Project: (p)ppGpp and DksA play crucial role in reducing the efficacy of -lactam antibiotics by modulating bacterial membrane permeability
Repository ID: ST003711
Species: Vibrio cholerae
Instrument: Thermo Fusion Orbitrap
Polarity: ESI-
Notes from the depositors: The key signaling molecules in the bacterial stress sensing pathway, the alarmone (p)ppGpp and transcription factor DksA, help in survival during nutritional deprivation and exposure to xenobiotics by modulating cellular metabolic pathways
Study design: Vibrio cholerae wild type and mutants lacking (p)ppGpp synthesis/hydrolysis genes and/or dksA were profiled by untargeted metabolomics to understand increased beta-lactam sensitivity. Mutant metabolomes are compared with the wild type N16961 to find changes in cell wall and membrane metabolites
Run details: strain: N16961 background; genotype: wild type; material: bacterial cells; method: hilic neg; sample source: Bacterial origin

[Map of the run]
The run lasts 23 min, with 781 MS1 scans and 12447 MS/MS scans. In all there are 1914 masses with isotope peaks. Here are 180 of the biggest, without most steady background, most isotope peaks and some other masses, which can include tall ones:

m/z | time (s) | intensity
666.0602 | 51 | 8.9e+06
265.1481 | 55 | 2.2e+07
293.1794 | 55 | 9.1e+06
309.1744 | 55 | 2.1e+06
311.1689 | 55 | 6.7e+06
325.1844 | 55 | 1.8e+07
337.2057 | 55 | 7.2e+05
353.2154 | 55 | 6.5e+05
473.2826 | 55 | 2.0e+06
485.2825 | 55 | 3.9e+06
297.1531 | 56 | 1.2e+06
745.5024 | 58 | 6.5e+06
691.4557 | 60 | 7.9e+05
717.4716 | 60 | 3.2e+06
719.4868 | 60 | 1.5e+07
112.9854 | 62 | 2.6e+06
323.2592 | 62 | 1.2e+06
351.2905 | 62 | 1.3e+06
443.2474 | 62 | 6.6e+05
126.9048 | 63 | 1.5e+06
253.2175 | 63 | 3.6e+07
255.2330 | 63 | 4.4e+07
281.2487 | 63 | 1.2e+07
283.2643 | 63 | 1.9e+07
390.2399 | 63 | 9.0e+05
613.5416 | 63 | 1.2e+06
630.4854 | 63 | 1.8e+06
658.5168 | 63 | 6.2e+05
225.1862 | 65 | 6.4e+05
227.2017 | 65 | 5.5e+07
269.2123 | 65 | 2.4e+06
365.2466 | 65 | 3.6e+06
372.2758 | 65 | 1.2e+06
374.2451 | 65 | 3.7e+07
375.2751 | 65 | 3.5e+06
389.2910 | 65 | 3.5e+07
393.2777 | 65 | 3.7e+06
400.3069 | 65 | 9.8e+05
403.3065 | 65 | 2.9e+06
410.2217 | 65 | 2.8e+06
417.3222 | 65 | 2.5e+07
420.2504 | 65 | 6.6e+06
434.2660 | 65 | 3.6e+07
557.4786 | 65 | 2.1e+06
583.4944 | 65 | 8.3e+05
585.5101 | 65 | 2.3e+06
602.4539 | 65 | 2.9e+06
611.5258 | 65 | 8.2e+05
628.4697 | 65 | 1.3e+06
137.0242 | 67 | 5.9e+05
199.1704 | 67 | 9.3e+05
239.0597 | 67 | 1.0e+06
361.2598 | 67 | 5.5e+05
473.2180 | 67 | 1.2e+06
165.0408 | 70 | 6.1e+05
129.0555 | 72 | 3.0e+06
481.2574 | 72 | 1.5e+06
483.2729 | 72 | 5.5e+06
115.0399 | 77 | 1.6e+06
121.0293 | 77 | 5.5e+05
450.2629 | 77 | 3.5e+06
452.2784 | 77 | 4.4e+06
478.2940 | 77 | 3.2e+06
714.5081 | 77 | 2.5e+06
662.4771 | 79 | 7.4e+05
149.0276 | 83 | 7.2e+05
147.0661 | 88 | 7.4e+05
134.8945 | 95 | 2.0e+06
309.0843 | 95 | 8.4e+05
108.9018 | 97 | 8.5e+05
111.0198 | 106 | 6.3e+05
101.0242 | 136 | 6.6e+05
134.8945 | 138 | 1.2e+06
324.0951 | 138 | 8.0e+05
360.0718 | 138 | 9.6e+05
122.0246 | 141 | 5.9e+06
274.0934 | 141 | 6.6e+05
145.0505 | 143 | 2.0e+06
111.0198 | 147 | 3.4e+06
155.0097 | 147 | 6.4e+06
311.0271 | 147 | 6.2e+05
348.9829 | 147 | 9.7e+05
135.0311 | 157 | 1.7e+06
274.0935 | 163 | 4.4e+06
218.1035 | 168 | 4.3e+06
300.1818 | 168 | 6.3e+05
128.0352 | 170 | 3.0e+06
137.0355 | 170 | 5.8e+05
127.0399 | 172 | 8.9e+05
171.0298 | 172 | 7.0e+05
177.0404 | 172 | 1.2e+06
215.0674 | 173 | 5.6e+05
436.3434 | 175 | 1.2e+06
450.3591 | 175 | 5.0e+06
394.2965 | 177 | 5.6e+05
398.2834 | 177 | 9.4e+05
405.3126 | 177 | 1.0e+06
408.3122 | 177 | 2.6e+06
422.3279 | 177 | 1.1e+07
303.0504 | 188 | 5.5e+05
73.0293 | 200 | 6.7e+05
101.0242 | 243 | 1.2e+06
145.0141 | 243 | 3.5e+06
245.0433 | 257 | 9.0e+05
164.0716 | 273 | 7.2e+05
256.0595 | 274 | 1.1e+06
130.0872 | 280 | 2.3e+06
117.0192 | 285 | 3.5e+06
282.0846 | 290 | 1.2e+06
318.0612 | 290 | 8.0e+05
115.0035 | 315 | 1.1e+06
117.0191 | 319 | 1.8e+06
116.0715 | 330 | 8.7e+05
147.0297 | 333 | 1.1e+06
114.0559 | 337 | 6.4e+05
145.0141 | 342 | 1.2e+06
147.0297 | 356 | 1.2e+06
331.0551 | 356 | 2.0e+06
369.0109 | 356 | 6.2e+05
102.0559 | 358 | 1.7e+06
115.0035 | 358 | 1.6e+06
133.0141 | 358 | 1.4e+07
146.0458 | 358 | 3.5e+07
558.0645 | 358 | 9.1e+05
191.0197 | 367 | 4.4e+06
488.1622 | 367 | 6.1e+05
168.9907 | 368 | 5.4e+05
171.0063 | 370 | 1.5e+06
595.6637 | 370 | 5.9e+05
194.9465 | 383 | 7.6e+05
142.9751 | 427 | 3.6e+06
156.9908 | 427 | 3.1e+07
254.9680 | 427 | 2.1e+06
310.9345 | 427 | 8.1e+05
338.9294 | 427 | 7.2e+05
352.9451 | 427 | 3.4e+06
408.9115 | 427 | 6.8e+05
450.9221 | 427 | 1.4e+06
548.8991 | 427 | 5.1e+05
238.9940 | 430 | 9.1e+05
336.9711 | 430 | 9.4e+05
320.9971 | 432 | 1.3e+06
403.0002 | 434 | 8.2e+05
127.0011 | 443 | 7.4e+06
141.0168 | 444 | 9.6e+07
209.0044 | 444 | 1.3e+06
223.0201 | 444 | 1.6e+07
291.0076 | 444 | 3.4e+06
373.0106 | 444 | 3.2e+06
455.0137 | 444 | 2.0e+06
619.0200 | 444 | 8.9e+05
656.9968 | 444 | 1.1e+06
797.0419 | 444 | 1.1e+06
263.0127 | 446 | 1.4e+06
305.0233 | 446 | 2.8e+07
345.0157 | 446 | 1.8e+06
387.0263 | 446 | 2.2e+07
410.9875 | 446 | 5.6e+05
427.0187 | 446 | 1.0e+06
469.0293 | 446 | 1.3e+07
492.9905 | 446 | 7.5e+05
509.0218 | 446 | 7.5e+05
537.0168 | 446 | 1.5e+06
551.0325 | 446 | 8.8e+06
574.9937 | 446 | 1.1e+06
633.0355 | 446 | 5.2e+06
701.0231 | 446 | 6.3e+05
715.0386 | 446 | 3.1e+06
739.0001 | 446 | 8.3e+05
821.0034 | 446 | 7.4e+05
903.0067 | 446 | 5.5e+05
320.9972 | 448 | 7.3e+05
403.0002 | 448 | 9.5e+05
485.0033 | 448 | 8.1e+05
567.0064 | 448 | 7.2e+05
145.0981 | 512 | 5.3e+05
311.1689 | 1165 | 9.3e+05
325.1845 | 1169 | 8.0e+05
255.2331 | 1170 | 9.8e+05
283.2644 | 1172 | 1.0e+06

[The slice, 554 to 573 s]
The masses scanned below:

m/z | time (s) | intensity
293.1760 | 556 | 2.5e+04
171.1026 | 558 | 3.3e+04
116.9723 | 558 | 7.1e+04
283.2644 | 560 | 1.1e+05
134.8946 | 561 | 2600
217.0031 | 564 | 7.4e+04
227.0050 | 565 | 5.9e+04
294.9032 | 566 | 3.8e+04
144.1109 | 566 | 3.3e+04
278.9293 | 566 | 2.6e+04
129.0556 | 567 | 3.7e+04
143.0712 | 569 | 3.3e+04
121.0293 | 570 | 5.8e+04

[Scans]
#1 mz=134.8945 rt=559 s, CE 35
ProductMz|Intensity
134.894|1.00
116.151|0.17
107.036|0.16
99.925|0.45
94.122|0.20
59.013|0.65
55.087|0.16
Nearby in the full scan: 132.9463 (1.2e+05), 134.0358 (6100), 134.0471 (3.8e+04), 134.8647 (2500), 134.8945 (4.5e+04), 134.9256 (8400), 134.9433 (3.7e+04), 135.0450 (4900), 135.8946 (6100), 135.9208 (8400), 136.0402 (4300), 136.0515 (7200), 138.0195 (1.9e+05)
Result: Unassigned. The spectrum may be mixed.

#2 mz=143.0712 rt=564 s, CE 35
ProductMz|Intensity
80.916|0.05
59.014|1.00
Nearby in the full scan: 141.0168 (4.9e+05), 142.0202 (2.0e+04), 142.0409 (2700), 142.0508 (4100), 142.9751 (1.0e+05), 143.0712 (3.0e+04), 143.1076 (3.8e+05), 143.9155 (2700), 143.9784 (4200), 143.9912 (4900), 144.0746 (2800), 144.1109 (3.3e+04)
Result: Ion C7H11O3-, likely [M-H]- of C7H12O3; structure open. Estimated probability 0.70. The spectrum may be mixed.
Peak formulas, by exact mass:
- 59.014: C2H3O2- (C5H8O lost)

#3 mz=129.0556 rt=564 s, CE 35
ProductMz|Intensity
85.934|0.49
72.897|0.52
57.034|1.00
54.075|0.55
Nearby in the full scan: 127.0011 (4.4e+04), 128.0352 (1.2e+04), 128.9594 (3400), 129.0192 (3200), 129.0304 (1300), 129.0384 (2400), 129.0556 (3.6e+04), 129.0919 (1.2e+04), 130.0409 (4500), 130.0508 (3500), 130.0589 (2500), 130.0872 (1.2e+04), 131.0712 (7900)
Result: Ion formula probably C6H9O3-. A better scan would help confirm this. Some main peaks are unassigned, so the spectrum may be mixed.

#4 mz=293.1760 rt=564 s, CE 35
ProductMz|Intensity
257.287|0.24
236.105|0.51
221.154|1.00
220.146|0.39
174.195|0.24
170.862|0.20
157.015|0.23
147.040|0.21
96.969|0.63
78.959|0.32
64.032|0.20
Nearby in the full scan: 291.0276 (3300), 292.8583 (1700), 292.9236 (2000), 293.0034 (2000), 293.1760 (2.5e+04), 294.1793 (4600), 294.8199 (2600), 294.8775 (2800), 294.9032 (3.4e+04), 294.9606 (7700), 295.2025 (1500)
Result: Ion formula C17H25O4-; adduct and structure open. A better scan would help confirm this. Estimated probability 0.98.
Peak formulas, by exact mass:
- 64.032: C5H4-•
- 220.146: C14H20O2-•
- 221.154: C14H21O2- (C3H4O2 lost)
- 236.105: C13H16O4-•

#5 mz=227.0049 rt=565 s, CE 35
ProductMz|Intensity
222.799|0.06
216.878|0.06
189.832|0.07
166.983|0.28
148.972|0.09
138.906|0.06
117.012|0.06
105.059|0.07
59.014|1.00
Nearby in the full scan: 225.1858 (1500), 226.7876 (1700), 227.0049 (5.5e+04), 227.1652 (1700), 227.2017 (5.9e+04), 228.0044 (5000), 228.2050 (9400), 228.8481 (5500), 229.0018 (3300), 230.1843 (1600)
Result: No confident match or formula. The spectrum may be mixed.

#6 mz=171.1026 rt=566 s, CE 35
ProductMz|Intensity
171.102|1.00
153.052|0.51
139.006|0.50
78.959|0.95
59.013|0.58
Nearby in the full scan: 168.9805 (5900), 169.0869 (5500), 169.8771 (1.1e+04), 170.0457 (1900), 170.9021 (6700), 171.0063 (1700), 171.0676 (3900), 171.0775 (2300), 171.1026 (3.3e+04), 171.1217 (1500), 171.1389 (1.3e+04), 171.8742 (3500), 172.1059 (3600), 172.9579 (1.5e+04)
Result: Ion formula probably C9H15O3-. A better scan would help confirm this.

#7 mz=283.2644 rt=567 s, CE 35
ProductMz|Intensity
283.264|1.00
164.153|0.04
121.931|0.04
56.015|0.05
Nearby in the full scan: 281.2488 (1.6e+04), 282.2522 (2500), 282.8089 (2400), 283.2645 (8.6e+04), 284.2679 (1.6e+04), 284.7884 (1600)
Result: Ion formula probably C18H35O2-.

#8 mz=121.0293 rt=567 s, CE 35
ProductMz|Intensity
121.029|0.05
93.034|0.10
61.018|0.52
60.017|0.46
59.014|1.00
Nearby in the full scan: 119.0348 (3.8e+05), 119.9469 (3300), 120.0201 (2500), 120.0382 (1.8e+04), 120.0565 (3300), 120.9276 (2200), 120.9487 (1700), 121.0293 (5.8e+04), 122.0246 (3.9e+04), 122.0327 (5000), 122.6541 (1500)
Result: Ion C7H5O2-, likely [M-H]- of C7H6O2; structure open.

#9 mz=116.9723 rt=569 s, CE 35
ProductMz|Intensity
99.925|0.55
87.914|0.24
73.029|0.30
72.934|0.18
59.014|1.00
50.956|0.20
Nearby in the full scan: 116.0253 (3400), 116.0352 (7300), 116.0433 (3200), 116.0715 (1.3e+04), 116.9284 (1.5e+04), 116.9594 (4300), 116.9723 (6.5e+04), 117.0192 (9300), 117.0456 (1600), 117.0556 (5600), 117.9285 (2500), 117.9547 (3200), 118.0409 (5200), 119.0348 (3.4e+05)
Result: Unknown.

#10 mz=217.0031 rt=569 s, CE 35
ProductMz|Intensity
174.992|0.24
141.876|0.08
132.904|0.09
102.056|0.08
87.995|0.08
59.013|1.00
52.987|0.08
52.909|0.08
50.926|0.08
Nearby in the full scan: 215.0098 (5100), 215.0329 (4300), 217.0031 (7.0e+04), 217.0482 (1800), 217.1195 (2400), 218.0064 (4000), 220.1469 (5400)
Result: Neutral losses: C2H2O to 174.992. Tentative formulas, best first: C4H11O6P2-, score 0.12.

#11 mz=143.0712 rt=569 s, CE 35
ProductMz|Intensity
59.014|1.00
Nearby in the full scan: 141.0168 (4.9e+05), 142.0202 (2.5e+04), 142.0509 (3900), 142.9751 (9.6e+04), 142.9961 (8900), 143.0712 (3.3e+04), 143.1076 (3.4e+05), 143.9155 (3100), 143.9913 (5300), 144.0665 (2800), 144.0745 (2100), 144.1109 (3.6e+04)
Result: Ion C7H11O3-, likely [M-H]- of C7H12O3; structure open. Estimated probability 0.70. The spectrum may be mixed.
Peak formulas, by exact mass:
- 59.014: C2H3O2- (C5H8O lost)

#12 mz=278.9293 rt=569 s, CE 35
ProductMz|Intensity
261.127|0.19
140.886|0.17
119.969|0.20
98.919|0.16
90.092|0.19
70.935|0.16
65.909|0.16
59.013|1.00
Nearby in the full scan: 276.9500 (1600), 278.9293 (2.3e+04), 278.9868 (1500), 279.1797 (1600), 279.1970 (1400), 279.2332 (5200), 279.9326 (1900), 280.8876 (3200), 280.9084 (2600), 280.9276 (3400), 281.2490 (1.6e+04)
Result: Reads as salt cluster ion (C4H6O8ClNaK-). A better scan would help confirm this. Estimated probability 0.94.

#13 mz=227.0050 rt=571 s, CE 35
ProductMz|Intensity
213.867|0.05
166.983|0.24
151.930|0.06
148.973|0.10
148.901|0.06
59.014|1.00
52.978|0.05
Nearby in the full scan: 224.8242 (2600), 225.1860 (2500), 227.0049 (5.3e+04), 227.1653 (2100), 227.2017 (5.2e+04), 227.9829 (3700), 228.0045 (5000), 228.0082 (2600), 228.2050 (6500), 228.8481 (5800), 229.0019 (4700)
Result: Tentative formulas, best first: C6H11O5S2-, score 0.49. The spectrum may be mixed.

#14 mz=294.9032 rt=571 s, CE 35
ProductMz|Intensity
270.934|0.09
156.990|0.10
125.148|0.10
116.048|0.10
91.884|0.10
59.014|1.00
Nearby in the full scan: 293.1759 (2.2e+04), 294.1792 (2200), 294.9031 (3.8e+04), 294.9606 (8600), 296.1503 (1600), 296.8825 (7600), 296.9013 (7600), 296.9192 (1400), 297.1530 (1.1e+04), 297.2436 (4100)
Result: Reads as salt cluster ion (C4H6O8ClK2-). A better scan would help confirm this. Estimated probability 0.95.

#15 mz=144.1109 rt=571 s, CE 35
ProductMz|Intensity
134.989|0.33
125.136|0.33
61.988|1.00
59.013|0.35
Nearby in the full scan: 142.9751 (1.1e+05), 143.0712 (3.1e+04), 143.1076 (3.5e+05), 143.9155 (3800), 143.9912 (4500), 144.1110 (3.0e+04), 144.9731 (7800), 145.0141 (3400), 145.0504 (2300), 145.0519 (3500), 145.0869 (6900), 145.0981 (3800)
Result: Ion formula probably C8H15O2-. The selected precursor is its M+1 isotope peak.

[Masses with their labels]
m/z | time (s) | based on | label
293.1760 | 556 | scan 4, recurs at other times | probably C17H25O4- (perhaps background, or a peak's tail)
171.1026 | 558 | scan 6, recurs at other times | tentatively C9H15O3- (perhaps background, or a peak's tail)
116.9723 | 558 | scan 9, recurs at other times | unknown (perhaps background, or a peak's tail)
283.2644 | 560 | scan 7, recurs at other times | tentatively C18H35O2- (perhaps background, or a peak's tail)
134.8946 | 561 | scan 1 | unknown
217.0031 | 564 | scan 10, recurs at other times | unknown (perhaps background, or a peak's tail)
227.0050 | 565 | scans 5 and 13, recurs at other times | unknown (perhaps background, or a peak's tail)
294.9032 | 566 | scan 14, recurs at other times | probably a salt cluster ion (perhaps background, or a peak's tail)
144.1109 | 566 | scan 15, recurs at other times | perhaps an isotope peak of C8H15O2- (perhaps background, or a peak's tail)
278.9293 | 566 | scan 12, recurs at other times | probably a salt cluster ion (perhaps background, or a peak's tail)
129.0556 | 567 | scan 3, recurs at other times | tentatively C6H9O3- (the spectrum may be mixed) (perhaps background, or a peak's tail)
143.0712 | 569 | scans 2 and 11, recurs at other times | probably C7H12O3 [M-H]- (the spectrum may be mixed) (perhaps background, or a peak's tail)
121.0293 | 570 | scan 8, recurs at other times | probably C7H6O2 [M-H]- (perhaps background, or a peak's tail)